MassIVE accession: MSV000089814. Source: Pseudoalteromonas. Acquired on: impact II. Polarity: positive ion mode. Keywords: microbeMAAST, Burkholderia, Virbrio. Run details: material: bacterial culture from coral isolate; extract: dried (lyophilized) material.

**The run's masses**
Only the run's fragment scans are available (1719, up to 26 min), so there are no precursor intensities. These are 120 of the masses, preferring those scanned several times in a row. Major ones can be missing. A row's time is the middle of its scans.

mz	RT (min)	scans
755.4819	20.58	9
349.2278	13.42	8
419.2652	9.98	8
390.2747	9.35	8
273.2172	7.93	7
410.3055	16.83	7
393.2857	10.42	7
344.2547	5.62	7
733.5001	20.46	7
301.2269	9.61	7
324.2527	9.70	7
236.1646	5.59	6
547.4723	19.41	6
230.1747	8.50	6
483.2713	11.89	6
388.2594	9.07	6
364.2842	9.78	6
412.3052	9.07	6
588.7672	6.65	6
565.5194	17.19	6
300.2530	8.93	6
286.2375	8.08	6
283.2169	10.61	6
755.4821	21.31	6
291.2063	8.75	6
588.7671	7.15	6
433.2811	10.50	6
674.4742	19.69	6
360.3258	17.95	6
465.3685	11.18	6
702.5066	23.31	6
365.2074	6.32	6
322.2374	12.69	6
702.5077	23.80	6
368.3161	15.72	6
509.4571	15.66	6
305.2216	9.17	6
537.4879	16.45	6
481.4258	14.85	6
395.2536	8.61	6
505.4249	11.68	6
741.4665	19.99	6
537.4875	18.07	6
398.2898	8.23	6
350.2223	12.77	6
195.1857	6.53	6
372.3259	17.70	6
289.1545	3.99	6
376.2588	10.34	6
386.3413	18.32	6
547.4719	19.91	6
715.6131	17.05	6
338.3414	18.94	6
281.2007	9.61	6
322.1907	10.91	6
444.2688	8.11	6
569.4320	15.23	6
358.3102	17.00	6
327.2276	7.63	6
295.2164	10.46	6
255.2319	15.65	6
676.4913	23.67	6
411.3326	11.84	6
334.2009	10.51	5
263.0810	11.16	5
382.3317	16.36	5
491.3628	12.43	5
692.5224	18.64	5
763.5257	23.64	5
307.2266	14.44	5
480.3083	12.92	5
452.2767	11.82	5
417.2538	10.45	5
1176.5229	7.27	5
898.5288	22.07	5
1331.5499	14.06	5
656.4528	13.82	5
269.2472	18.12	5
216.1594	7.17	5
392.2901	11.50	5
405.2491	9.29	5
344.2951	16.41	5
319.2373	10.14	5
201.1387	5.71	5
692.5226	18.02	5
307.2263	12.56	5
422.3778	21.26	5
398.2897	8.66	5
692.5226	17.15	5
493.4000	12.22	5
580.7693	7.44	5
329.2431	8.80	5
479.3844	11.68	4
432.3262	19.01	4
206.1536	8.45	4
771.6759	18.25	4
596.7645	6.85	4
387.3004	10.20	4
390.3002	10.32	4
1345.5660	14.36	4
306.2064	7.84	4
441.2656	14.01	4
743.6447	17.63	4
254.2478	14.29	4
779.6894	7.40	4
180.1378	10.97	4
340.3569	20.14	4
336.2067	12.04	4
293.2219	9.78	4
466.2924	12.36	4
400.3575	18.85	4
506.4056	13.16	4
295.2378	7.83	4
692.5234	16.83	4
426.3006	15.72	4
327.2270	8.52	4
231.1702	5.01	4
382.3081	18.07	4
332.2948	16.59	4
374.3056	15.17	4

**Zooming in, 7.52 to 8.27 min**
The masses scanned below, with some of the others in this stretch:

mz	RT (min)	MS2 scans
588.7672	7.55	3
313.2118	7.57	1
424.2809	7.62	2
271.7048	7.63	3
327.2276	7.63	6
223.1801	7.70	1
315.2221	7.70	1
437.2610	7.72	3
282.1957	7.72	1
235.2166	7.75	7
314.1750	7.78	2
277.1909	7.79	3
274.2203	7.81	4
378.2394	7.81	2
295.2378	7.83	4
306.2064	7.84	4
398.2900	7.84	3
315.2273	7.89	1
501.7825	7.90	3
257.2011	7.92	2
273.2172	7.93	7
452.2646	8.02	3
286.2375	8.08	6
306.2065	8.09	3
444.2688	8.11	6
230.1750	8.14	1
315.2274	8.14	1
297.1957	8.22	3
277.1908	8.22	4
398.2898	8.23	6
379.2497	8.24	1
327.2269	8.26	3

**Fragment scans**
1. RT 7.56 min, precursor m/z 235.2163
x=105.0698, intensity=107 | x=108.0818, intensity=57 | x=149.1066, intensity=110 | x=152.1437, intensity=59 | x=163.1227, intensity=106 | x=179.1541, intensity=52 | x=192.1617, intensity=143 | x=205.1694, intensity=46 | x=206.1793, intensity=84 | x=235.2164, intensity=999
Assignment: Likely formula C15H26N2 ([M+H]+, ion C15H27N2+). Estimated probability 0.99.
Annotated peaks:
- m/z 105.0698 C8H9+ (loss of C7H18N2)
- m/z 149.1066 C9H13N2+ (loss of C6H14)
- m/z 152.1437 C10H18N+ (loss of C5H9N)
- m/z 163.1227 C10H15N2+ (loss of C5H12)
- m/z 179.1541 C11H19N2+ (loss of C4H8)
- m/z 192.1617 C12H20N2+•
- m/z 205.1694 C13H21N2+ (loss of C2H6)
- m/z 235.2164 precursor

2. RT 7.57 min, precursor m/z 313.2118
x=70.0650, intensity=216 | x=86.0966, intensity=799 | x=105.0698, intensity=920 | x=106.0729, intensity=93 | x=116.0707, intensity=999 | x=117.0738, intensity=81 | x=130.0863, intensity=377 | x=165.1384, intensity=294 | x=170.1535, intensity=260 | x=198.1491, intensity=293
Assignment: Likely formula C16H28N2O4 ([M+H]+, ion C16H29N2O4+). Estimated probability 0.98.
Annotated peaks:
- m/z 70.0650 C4H8N+
- m/z 86.0966 C5H12N+
- m/z 105.0698 C8H9+
- m/z 116.0707 C5H10NO2+ (loss of C11H19NO2)
- m/z 130.0863 C6H12NO2+ (loss of C10H17NO2)
- m/z 165.1384 C10H17N2+ (loss of C6H12O4)
- m/z 170.1535 C10H20NO+ (loss of C6H9NO3)
- m/z 198.1491 C11H20NO2+ (loss of C5H9NO2)

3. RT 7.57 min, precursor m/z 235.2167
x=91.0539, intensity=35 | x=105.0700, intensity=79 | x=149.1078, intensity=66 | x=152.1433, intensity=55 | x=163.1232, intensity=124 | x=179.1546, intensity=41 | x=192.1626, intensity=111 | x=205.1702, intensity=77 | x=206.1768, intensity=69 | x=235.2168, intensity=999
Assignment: Likely formula C15H26N2 ([M+H]+, ion C15H27N2+). Estimated probability 0.98.
Annotated peaks:
- m/z 91.0539 C7H7+ (loss of C8H20N2)
- m/z 105.0700 C8H9+ (loss of C7H18N2)
- m/z 149.1078 C9H13N2+ (loss of C6H14)
- m/z 152.1433 C10H18N+ (loss of C5H9N)
- m/z 163.1232 C10H15N2+ (loss of C5H12)
- m/z 179.1546 C11H19N2+ (loss of C4H8)
- m/z 192.1626 C12H20N2+•
- m/z 205.1702 C13H21N2+ (loss of C2H6)
- m/z 206.1768 C13H22N2+•
- m/z 235.2168 precursor

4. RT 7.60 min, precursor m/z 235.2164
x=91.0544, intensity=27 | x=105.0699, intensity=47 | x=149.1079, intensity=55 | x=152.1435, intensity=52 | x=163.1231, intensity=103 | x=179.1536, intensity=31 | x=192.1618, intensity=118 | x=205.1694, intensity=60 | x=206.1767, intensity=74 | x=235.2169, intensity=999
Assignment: Likely formula C15H26N2 ([M+H]+, ion C15H27N2+). Estimated probability 0.98.
Annotated peaks:
- m/z 91.0544 C7H7+ (loss of C8H20N2)
- m/z 105.0699 C8H9+ (loss of C7H18N2)
- m/z 149.1079 C9H13N2+ (loss of C6H14)
- m/z 152.1435 C10H18N+ (loss of C5H9N)
- m/z 163.1231 C10H15N2+ (loss of C5H12)
- m/z 179.1536 C11H19N2+ (loss of C4H8)
- m/z 192.1618 C12H20N2+•
- m/z 205.1694 C13H21N2+ (loss of C2H6)
- m/z 206.1767 C13H22N2+•
- m/z 235.2169 precursor

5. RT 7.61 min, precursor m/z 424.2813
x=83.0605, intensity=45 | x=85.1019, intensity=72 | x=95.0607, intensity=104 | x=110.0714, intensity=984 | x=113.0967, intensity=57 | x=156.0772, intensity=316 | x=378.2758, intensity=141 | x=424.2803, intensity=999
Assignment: Likely formula C22H37N3O5 ([M+H]+, ion C22H38N3O5+). Estimated probability 0.98. Class: Carboxylic acids and derivatives.
Annotated peaks:
- m/z 83.0605 C4H7N2+
- m/z 85.1019 C6H13+
- m/z 95.0607 C5H7N2+
- m/z 110.0714 C5H8N3+
- m/z 113.0967 C7H13O+
- m/z 156.0772 C6H10N3O2+
- m/z 378.2758 C21H36N3O3+ (loss of CH2O2)
- m/z 424.2803 precursor
Ranked candidates for C22H37N3O5 [M+H]+:
- 0.08 O=C(O)CCCCCCCCCCCCCCC(=O)NC(Cc1cnc[nH]1)C(=O)O (in silico)
- 0.06 CCCCCCC(=O)OCCCCCCCCC(=O)NC(Cc1cnc[nH]1)C(=O)O (in silico)
- 0.86 something else

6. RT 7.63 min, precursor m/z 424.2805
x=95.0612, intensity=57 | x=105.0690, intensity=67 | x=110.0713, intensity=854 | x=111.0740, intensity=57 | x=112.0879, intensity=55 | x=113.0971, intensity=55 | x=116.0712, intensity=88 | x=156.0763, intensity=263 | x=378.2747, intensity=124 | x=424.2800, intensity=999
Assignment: Likely formula C22H37N3O5 ([M+H]+, ion C22H38N3O5+). Estimated probability 0.96. Class: Carboxylic acids and derivatives.
Annotated peaks:
- m/z 95.0612 C5H7N2+
- m/z 105.0690 C8H9+
- m/z 110.0713 C5H8N3+
- m/z 116.0712 C5H10NO2+
- m/z 156.0763 C6H10N3O2+
- m/z 378.2747 C21H36N3O3+ (loss of CH2O2)
- m/z 424.2800 precursor
Ranked candidates for C22H37N3O5 [M+H]+:
- 0.13 O=C(O)CCCCCCCCCCCCCCC(=O)NC(Cc1cnc[nH]1)C(=O)O (in silico)
- 0.03 CCCCCCCC(=O)OCCCCCCCC(=O)NC(Cc1cnc[nH]1)C(=O)O (in silico)
- 0.84 something else

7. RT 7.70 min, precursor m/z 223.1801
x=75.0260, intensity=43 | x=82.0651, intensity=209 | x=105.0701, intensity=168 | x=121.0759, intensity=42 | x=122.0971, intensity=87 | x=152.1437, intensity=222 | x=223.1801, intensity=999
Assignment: Likely formula C13H22N2O ([M+H]+, ion C13H23N2O+). Estimated probability 0.75.
Annotated peaks:
- m/z 82.0651 C5H8N+ (loss of C8H15NO)
- m/z 105.0701 C8H9+ (loss of C5H14N2O)
- m/z 121.0759 C7H9N2+ (loss of C6H14O)
- m/z 122.0971 C8H12N+ (loss of C5H11NO)
- m/z 152.1437 C10H18N+ (loss of C3H5NO)
- m/z 223.1801 precursor

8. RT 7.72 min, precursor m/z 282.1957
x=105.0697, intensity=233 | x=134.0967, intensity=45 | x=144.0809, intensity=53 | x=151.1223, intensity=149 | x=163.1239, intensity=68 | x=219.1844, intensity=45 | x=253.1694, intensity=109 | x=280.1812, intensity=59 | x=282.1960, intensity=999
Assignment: Likely formula C18H23N3 ([M+H]+, ion C18H24N3+). Estimated probability 0.96.
Annotated peaks:
- m/z 105.0697 C8H9+ (loss of C10H15N3)
- m/z 134.0967 C9H12N+ (loss of C9H12N2)
- m/z 144.0809 C10H10N+ (loss of C8H14N2)
- m/z 151.1223 C9H15N2+ (loss of C9H9N)
- m/z 163.1239 C10H15N2+ (loss of C8H9N)
- m/z 253.1694 C17H21N2+ (loss of CH3N)
- m/z 282.1960 precursor

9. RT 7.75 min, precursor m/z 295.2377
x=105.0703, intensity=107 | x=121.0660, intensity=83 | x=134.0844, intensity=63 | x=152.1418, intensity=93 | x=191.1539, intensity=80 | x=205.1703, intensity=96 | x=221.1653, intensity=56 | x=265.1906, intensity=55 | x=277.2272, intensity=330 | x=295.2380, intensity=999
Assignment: Composition C17H31N2O2+; not identified further. Estimated probability 1.00.
Annotated peaks:
- m/z 105.0703 C8H9+ (loss of C9H22N2O2)
- m/z 134.0844 C8H10N2+•
- m/z 191.1539 C12H19N2+ (loss of C5H12O2)
- m/z 205.1703 C13H21N2+ (loss of C4H10O2)
- m/z 221.1653 C13H21N2O+ (loss of C4H10O)
- m/z 265.1906 C15H25N2O2+ (loss of C2H6)
- m/z 277.2272 C17H29N2O+ (loss of H2O)
- m/z 295.2380 precursor

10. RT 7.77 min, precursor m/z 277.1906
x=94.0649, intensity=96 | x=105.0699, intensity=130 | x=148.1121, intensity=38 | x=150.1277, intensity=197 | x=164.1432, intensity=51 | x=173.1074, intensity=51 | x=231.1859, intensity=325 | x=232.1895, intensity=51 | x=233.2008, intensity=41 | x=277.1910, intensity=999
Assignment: Likely formula C16H24N2O2 ([M+H]+, ion C16H25N2O2+). Estimated probability 0.86.
Annotated peaks:
- m/z 94.0649 C6H8N+ (loss of C10H17NO2)
- m/z 105.0699 C8H9+ (loss of C8H16N2O2)
- m/z 148.1121 C10H14N+ (loss of C6H11NO2)
- m/z 150.1277 C10H16N+ (loss of C6H9NO2)
- m/z 164.1432 C11H18N+ (loss of C5H7NO2)
- m/z 173.1074 C11H13N2+ (loss of C5H12O2)
- m/z 231.1859 C15H23N2+ (loss of CH2O2)
- m/z 233.2008 C15H25N2+ (loss of CO2)
- m/z 277.1910 precursor
Ranked candidates for C16H24N2O2 [M+H]+:
- 0.08 O=C(O)C1CCCC2C3CC(CN12)C1=CCCCN1C3 (in silico)
- 0.06 Cn1ccc2c1CC1(C(=O)O)CCCN1C2C(C)(C)C
- 0.86 something else

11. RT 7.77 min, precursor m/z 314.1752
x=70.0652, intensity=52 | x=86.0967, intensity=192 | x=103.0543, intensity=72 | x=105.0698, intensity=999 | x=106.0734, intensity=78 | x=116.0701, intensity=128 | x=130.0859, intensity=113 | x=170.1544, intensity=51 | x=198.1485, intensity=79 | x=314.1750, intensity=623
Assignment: Composition C19H24NO3+; not identified further. Estimated probability 0.99.
Annotated peaks:
- m/z 70.0652 C4H8N+
- m/z 86.0967 C5H12N+
- m/z 103.0543 C8H7+
- m/z 105.0698 C8H9+
- m/z 116.0701 C5H10NO2+ (loss of C14H14O)
- m/z 130.0859 C6H12NO2+ (loss of C13H12O)
- m/z 198.1485 C11H20NO2+ (loss of C8H4O)
- m/z 314.1750 precursor

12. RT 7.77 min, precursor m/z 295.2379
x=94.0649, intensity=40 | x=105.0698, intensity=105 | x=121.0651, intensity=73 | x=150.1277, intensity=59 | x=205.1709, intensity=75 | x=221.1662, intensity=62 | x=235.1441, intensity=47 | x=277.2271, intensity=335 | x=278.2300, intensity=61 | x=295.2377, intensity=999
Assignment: Composition C17H31N2O2+; not identified further. Estimated probability 1.00.
Annotated peaks:
- m/z 94.0649 C6H8N+
- m/z 105.0698 C8H9+ (loss of C9H22N2O2)
- m/z 121.0651 C8H9O+ (loss of C9H22N2O)
- m/z 150.1277 C10H16N+ (loss of C7H15NO2)
- m/z 205.1709 C13H21N2+ (loss of C4H10O2)
- m/z 277.2271 C17H29N2O+ (loss of H2O)
- m/z 295.2377 precursor

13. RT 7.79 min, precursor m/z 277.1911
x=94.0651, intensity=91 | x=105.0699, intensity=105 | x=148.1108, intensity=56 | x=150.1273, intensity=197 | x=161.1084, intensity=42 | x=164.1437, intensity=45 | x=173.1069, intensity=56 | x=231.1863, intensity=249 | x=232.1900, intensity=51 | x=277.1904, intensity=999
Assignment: Likely formula C16H24N2O2 ([M+H]+, ion C16H25N2O2+). Estimated probability 0.85.
Annotated peaks:
- m/z 94.0651 C6H8N+ (loss of C10H17NO2)
- m/z 105.0699 C8H9+ (loss of C8H16N2O2)
- m/z 150.1273 C10H16N+ (loss of C6H9NO2)
- m/z 164.1437 C11H18N+ (loss of C5H7NO2)
- m/z 173.1069 C11H13N2+ (loss of C5H12O2)
- m/z 231.1863 C15H23N2+ (loss of CH2O2)
- m/z 277.1904 precursor
Ranked candidates for C16H24N2O2 [M+H]+:
- 0.08 O=C(O)C1CCCC2C3CC(CN12)C1=CCCCN1C3 (in silico)
- 0.06 Cn1ccc2c1CC1(C(=O)O)CCCN1C2C(C)(C)C
- 0.86 something else

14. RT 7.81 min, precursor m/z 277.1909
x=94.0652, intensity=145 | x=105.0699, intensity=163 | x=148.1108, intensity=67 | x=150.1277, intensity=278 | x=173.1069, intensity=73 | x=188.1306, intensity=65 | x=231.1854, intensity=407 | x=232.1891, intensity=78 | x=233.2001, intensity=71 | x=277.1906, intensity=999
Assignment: Likely formula C16H24N2O2 ([M+H]+, ion C16H25N2O2+). Estimated probability 0.86.
Annotated peaks:
- m/z 94.0652 C6H8N+ (loss of C10H17NO2)
- m/z 105.0699 C8H9+ (loss of C8H16N2O2)
- m/z 150.1277 C10H16N+ (loss of C6H9NO2)
- m/z 173.1069 C11H13N2+ (loss of C5H12O2)
- m/z 188.1306 C12H16N2+•
- m/z 231.1854 C15H23N2+ (loss of CH2O2)
- m/z 233.2001 C15H25N2+ (loss of CO2)
- m/z 277.1906 precursor
Ranked candidates for C16H24N2O2 [M+H]+:
- 0.08 O=C(O)C1CCCC2C3CC(CN12)C1=CCCCN1C3 (in silico)
- 0.06 Cn1ccc2c1CC1(C(=O)O)CCCN1C2C(C)(C)C
- 0.86 something else

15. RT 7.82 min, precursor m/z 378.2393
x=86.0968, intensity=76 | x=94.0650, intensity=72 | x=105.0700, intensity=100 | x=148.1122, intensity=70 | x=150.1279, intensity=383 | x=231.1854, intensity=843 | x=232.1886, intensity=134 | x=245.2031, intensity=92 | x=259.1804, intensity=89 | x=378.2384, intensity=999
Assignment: Ranked ion formulas (unconfirmed): C20H32N3O4+ 0.17. Low-mass fragments fit 150.1279 C10H16N+, 148.1122 C10H14N+, 105.0700 C8H9+, 94.0650 C6H8N+, 86.0968 C5H12N+.

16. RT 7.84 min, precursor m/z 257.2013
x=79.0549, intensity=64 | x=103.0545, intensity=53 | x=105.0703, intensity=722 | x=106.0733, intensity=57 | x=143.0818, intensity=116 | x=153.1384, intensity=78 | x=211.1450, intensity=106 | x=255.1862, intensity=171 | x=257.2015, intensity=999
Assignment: Composition C17H25N2+; not identified further. Estimated probability 0.99.
Annotated peaks:
- m/z 79.0549 C6H7+ (loss of C11H18N2)
- m/z 103.0545 C8H7+ (loss of C9H18N2)
- m/z 105.0703 C8H9+ (loss of C9H16N2)
- m/z 153.1384 C9H17N2+ (loss of C8H8)
- m/z 257.2015 precursor

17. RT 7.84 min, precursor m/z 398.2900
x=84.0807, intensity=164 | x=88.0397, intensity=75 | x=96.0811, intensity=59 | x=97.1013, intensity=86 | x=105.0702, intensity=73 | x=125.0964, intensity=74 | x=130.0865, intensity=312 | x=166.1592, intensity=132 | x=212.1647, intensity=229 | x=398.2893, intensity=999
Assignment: Likely formula C22H39NO5 ([M+H]+, ion C22H40NO5+). Estimated probability 0.70.
Annotated peaks:
- m/z 84.0807 C5H10N+
- m/z 88.0397 C3H6NO2+
- m/z 96.0811 C6H10N+
- m/z 97.1013 C7H13+
- m/z 105.0702 C8H9+
- m/z 125.0964 C8H13O+
- m/z 130.0865 C6H12NO2+
- m/z 166.1592 C11H20N+
- m/z 212.1647 C12H22NO2+ (loss of C10H18O3)
- m/z 398.2893 precursor

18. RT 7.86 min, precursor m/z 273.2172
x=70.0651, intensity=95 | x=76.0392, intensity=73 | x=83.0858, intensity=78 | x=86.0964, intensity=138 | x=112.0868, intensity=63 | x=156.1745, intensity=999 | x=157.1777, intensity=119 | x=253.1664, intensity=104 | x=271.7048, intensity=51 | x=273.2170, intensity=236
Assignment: Likely formula C14H28N2O3 ([M+H]+, ion C14H29N2O3+). Estimated probability 0.97. Class: Carboxylic acids and derivatives.
Annotated peaks:
- m/z 70.0651 C4H8N+
- m/z 76.0392 C2H6NO2+ (loss of C12H23NO)
- m/z 83.0858 C6H11+ (loss of C8H18N2O3)
- m/z 86.0964 C5H12N+ (loss of C9H17NO3)
- m/z 156.1745 C10H22N+ (loss of C4H7NO3)
- m/z 273.2170 precursor
Ranked candidates for C14H28N2O3 [M+H]+:
- 0.21 CCCCCCCCCC(N)CC(=O)NCC(=O)O (in silico)
- 0.79 something else

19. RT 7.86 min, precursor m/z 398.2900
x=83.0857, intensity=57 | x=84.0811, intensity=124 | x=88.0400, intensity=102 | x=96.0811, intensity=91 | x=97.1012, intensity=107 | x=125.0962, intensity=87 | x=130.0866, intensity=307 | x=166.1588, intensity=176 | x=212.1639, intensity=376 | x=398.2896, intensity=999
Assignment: Composition C22H40NO5+; not identified further. Estimated probability 0.98.
Annotated peaks:
- m/z 83.0857 C6H11+
- m/z 84.0811 C5H10N+
- m/z 88.0400 C3H6NO2+
- m/z 96.0811 C6H10N+
- m/z 97.1012 C7H13+
- m/z 125.0962 C8H13O+
- m/z 130.0866 C6H12NO2+
- m/z 166.1588 C11H20N+
- m/z 212.1639 C12H22NO2+ (loss of C10H18O3)
- m/z 398.2896 precursor

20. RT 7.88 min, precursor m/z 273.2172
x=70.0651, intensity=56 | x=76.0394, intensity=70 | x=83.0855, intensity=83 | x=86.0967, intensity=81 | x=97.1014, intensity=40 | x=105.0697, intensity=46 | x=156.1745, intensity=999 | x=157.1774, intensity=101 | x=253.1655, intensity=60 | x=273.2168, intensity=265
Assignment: Likely formula C14H28N2O3 ([M+H]+, ion C14H29N2O3+). Estimated probability 0.98. Class: Carboxylic acids and derivatives.
Annotated peaks:
- m/z 70.0651 C4H8N+
- m/z 76.0394 C2H6NO2+ (loss of C12H23NO)
- m/z 83.0855 C6H11+ (loss of C8H18N2O3)
- m/z 86.0967 C5H12N+ (loss of C9H17NO3)
- m/z 105.0697 C8H9+
- m/z 156.1745 C10H22N+ (loss of C4H7NO3)
- m/z 273.2168 precursor
Ranked candidates for C14H28N2O3 [M+H]+:
- 0.21 CCCCCCCCCC(N)CC(=O)NCC(=O)O (in silico)
- 0.79 something else

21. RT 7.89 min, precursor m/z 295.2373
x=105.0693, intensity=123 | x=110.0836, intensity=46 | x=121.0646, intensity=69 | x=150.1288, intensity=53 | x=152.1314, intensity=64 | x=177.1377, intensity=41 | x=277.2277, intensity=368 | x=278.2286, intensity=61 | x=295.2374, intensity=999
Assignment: Composition C17H31N2O2+; not identified further. Estimated probability 0.98.
Annotated peaks:
- m/z 105.0693 C8H9+ (loss of C9H22N2O2)
- m/z 121.0646 C8H9O+ (loss of C9H22N2O)
- m/z 177.1377 C11H17N2+ (loss of C6H14O2)
- m/z 277.2277 C17H29N2O+ (loss of H2O)
- m/z 295.2374 precursor

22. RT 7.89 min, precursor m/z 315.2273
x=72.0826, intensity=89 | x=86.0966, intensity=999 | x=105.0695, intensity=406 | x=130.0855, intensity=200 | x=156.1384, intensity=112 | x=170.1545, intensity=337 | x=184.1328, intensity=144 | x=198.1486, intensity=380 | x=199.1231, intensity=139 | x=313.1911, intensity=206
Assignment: Likely formula C16H30N2O4 ([M+H]+, ion C16H31N2O4+). Estimated probability 0.97.
Annotated peaks:
- m/z 86.0966 C5H12N+
- m/z 105.0695 C8H9+
- m/z 130.0855 C6H12NO2+ (loss of C10H19NO2)
- m/z 156.1384 C9H18NO+ (loss of C7H13NO3)
- m/z 170.1545 C10H20NO+ (loss of C6H11NO3)
- m/z 184.1328 C10H18NO2+ (loss of C6H13NO2)
- m/z 198.1486 C11H20NO2+ (loss of C5H11NO2)
- m/z 199.1231 C13H15N2+

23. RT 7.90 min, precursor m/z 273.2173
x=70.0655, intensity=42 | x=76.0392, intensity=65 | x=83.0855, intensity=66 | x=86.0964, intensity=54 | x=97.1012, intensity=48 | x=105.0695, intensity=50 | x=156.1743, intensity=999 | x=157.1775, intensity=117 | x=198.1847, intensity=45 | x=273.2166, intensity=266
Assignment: Composition C14H29N2O3+; not identified further. Estimated probability 0.99. Class: Carboxylic acids and derivatives.
Annotated peaks:
- m/z 70.0655 C4H8N+
- m/z 76.0392 C2H6NO2+ (loss of C12H23NO)
- m/z 83.0855 C6H11+ (loss of C8H18N2O3)
- m/z 86.0964 C5H12N+ (loss of C9H17NO3)
- m/z 97.1012 C7H13+ (loss of C7H16N2O3)
- m/z 105.0695 C8H9+
- m/z 156.1743 C10H22N+ (loss of C4H7NO3)
- m/z 198.1847 C12H24NO+ (loss of C2H5NO2)
- m/z 273.2166 precursor

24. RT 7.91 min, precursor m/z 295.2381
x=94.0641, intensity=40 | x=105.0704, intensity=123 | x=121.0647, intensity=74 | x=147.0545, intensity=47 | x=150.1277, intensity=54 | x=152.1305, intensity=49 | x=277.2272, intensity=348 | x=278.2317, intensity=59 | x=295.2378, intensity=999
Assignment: Composition C17H31N2O2+; not identified further. Estimated probability 0.98.
Annotated peaks:
- m/z 105.0704 C8H9+ (loss of C9H22N2O2)
- m/z 121.0647 C8H9O+ (loss of C9H22N2O)
- m/z 150.1277 C10H16N+ (loss of C7H15NO2)
- m/z 277.2272 C17H29N2O+ (loss of H2O)
- m/z 295.2378 precursor

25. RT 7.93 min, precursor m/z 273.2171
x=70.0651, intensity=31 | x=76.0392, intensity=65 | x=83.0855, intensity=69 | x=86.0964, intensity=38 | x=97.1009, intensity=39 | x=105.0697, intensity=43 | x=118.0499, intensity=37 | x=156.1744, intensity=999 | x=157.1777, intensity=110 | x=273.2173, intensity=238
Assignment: Likely formula C14H28N2O3 ([M+H]+, ion C14H29N2O3+). Estimated probability 0.99.
Annotated peaks:
- m/z 76.0392 C2H6NO2+ (loss of C12H23NO)
- m/z 83.0855 C6H11+ (loss of C8H18N2O3)
- m/z 105.0697 C8H9+
- m/z 156.1744 C10H22N+ (loss of C4H7NO3)
Ranked candidates for C14H28N2O3 [M+H]+:
- 0.21 CCCCCCCCCC(N)CC(=O)NCC(=O)O (in silico)
- 0.79 something else

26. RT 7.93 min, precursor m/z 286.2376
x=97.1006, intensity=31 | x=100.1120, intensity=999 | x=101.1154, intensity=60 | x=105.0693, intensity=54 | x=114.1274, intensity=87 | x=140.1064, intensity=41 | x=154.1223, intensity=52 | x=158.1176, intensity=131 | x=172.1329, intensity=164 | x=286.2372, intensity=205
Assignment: Likely formula C16H31NO3 ([M+H]+, ion C16H32NO3+). Estimated probability 0.71.
Annotated peaks:
- m/z 100.1120 C6H14N+ (loss of C10H18O3)
- m/z 105.0693 C8H9+
- m/z 114.1274 C7H16N+ (loss of C9H16O3)
- m/z 140.1064 C8H14NO+ (loss of C8H18O2)
- m/z 154.1223 C9H16NO+ (loss of C7H16O2)
- m/z 158.1176 C8H16NO2+ (loss of C8H16O)
- m/z 172.1329 C9H18NO2+ (loss of C7H14O)
- m/z 286.2372 precursor

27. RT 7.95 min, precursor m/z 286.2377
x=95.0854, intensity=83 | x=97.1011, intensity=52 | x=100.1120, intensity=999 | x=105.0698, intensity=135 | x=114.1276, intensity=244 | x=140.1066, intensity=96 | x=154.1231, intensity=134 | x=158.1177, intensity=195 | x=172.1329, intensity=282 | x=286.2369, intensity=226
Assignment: Likely formula C16H31NO3 ([M+H]+, ion C16H32NO3+). Estimated probability 0.72.
Annotated peaks:
- m/z 95.0854 C7H11+ (loss of C9H21NO3)
- m/z 97.1011 C7H13+ (loss of C9H19NO3)
- m/z 100.1120 C6H14N+ (loss of C10H18O3)
- m/z 105.0698 C8H9+
- m/z 114.1276 C7H16N+ (loss of C9H16O3)
- m/z 140.1066 C8H14NO+ (loss of C8H18O2)
- m/z 154.1231 C9H16NO+ (loss of C7H16O2)
- m/z 158.1177 C8H16NO2+ (loss of C8H16O)
- m/z 172.1329 C9H18NO2+ (loss of C7H14O)
- m/z 286.2369 precursor

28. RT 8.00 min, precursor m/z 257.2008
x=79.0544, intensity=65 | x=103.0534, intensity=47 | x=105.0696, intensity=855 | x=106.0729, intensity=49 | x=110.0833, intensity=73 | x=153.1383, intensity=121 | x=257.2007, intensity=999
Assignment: Composition C17H25N2+; not identified further. Estimated probability 0.99.
Annotated peaks:
- m/z 79.0544 C6H7+ (loss of C11H18N2)
- m/z 103.0534 C8H7+ (loss of C9H18N2)
- m/z 105.0696 C8H9+ (loss of C9H16N2)
- m/z 153.1383 C9H17N2+ (loss of C8H8)
- m/z 257.2007 precursor

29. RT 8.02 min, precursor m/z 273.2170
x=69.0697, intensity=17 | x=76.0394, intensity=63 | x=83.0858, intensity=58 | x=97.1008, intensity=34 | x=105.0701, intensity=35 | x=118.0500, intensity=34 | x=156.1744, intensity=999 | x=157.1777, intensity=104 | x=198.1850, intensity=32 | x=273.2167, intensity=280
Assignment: Composition C14H29N2O3+; not identified further. Estimated probability 0.99.
Annotated peaks:
- m/z 76.0394 C2H6NO2+ (loss of C12H23NO)
- m/z 83.0858 C6H11+ (loss of C8H18N2O3)
- m/z 156.1744 C10H22N+ (loss of C4H7NO3)
- m/z 273.2167 precursor

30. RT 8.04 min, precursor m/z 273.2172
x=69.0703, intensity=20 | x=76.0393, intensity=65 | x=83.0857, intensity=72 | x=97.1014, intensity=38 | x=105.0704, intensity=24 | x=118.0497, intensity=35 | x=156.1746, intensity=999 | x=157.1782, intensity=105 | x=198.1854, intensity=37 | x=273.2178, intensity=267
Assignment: Composition C14H29N2O3+; not identified further. Estimated probability 0.99. Class: Carboxylic acids and derivatives.
Annotated peaks:
- m/z 76.0393 C2H6NO2+ (loss of C12H23NO)
- m/z 83.0857 C6H11+ (loss of C8H18N2O3)
- m/z 156.1746 C10H22N+ (loss of C4H7NO3)
- m/z 273.2178 precursor

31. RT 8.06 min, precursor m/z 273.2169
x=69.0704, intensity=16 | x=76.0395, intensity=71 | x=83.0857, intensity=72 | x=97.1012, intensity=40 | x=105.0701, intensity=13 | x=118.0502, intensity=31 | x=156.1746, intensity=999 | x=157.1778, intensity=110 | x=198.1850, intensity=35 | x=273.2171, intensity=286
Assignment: Composition C14H29N2O3+; not identified further. Estimated probability 0.99. Class: Carboxylic acids and derivatives.
Annotated peaks:
- m/z 76.0395 C2H6NO2+ (loss of C12H23NO)
- m/z 83.0857 C6H11+ (loss of C8H18N2O3)
- m/z 97.1012 C7H13+ (loss of C7H16N2O3)
- m/z 156.1746 C10H22N+ (loss of C4H7NO3)
- m/z 273.2171 precursor

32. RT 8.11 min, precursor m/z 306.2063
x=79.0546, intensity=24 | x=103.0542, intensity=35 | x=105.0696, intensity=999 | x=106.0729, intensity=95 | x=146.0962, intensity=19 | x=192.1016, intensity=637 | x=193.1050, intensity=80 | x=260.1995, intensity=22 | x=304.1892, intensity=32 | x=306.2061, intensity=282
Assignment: Likely formula C18H27NO3 ([M+H]+, ion C18H28NO3+). Estimated probability 0.87. Class: Carboxylic acids and derivatives.
Annotated peaks:
- m/z 105.0696 C8H9+
- m/z 192.1016 C11H14NO2+ (loss of C7H14O)
- m/z 306.2061 precursor

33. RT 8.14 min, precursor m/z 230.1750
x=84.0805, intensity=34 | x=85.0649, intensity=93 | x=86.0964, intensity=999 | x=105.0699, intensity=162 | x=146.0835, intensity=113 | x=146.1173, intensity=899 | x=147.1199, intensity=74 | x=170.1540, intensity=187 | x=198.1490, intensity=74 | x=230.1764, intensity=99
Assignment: Likely formula C12H23NO3 ([M+H]+, ion C12H24NO3+). Estimated probability 0.99. Class: Carboxylic acids and derivatives.
Annotated peaks:
- m/z 85.0649 C5H9O+ (loss of C7H15NO2)
- m/z 86.0964 C5H12N+ (loss of C7H12O3)
- m/z 105.0699 C8H9+
- m/z 146.1173 C7H16NO2+ (loss of C5H8O)
- m/z 170.1540 C10H20NO+ (loss of C2H4O2)
- m/z 198.1490 C11H20NO2+ (loss of CH4O)
- m/z 230.1764 precursor
Ranked candidates for C12H23NO3 [M+H]+:
- 0.10 methyl 4-methyl-2-(pentanoylamino)pentanoate, CCCCC(=O)NC(CC(C)C)C(=O)OC
- 0.90 something else

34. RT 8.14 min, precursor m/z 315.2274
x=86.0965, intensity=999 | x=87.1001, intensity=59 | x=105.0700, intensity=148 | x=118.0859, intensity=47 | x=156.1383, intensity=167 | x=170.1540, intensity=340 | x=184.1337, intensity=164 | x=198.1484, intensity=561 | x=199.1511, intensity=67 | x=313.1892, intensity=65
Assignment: Likely formula C16H30N2O4 ([M+H]+, ion C16H31N2O4+). Estimated probability 1.00.
Annotated peaks:
- m/z 86.0965 C5H12N+
- m/z 105.0700 C8H9+
- m/z 118.0859 C5H12NO2+ (loss of C11H19NO2)
- m/z 156.1383 C9H18NO+ (loss of C7H13NO3)
- m/z 170.1540 C10H20NO+ (loss of C6H11NO3)
- m/z 184.1337 C10H18NO2+ (loss of C6H13NO2)
- m/z 198.1484 C11H20NO2+ (loss of C5H11NO2)

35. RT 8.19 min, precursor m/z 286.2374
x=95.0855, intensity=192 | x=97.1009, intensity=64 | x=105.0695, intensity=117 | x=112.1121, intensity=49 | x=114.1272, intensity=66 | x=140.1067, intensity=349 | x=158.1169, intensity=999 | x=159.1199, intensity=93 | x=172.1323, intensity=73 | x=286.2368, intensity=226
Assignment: Likely formula C16H31NO3 ([M+H]+, ion C16H32NO3+). Estimated probability 0.74.
Annotated peaks:
- m/z 95.0855 C7H11+ (loss of C9H21NO3)
- m/z 97.1009 C7H13+ (loss of C9H19NO3)
- m/z 105.0695 C8H9+
- m/z 112.1121 C7H14N+ (loss of C9H18O3)
- m/z 114.1272 C7H16N+ (loss of C9H16O3)
- m/z 140.1067 C8H14NO+ (loss of C8H18O2)
- m/z 158.1169 C8H16NO2+ (loss of C8H16O)
- m/z 172.1323 C9H18NO2+ (loss of C7H14O)
- m/z 286.2368 precursor

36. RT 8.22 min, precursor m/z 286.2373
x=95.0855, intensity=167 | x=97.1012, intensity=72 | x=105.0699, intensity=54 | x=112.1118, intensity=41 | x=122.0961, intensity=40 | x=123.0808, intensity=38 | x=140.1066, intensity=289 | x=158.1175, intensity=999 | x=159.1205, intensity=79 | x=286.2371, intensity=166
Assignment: Likely formula C16H31NO3 ([M+H]+, ion C16H32NO3+). Estimated probability 0.75.
Annotated peaks:
- m/z 95.0855 C7H11+ (loss of C9H21NO3)
- m/z 97.1012 C7H13+ (loss of C9H19NO3)
- m/z 105.0699 C8H9+
- m/z 112.1118 C7H14N+ (loss of C9H18O3)
- m/z 140.1066 C8H14NO+ (loss of C8H18O2)
- m/z 158.1175 C8H16NO2+ (loss of C8H16O)
- m/z 286.2371 precursor

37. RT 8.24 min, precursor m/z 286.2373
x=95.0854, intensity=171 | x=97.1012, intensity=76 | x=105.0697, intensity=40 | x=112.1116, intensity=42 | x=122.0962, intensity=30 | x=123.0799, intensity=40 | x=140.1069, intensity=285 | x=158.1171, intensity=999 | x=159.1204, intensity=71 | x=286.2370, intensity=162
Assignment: Likely formula C16H31NO3 ([M+H]+, ion C16H32NO3+). Estimated probability 0.76.
Annotated peaks:
- m/z 95.0854 C7H11+ (loss of C9H21NO3)
- m/z 97.1012 C7H13+ (loss of C9H19NO3)
- m/z 112.1116 C7H14N+ (loss of C9H18O3)
- m/z 140.1069 C8H14NO+ (loss of C8H18O2)
- m/z 158.1171 C8H16NO2+ (loss of C8H16O)
- m/z 286.2370 precursor

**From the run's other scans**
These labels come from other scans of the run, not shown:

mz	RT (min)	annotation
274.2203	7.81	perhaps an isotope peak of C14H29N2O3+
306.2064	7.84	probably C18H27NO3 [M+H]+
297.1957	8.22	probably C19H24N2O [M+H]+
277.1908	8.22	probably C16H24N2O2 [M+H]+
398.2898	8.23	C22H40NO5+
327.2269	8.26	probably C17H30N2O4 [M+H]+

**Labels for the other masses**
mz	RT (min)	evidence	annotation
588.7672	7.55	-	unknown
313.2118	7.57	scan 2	probably C16H28N2O4 [M+H]+
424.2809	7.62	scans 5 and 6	probably C22H37N3O5 [M+H]+
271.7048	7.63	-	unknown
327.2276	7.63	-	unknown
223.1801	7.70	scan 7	probably C13H22N2O [M+H]+
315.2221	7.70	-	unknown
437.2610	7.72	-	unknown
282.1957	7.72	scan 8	probably C18H23N3 [M+H]+
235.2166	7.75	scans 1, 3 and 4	probably C15H26N2 [M+H]+
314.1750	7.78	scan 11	C19H24NO3+
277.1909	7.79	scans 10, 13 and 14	probably C16H24N2O2 [M+H]+
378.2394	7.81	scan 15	unknown
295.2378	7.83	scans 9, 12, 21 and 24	C17H31N2O2+
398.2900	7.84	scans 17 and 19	probably C22H39NO5 [M+H]+
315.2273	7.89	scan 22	probably C16H30N2O4 [M+H]+
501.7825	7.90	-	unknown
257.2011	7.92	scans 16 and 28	C17H25N2+
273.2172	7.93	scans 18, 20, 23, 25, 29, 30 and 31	probably C14H28N2O3 [M+H]+
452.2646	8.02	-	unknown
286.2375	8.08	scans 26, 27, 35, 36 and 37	probably C16H31NO3 [M+H]+
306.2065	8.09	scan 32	probably C18H27NO3 [M+H]+
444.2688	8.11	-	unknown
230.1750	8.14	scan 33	probably C12H23NO3 [M+H]+
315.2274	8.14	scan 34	probably C16H30N2O4 [M+H]+
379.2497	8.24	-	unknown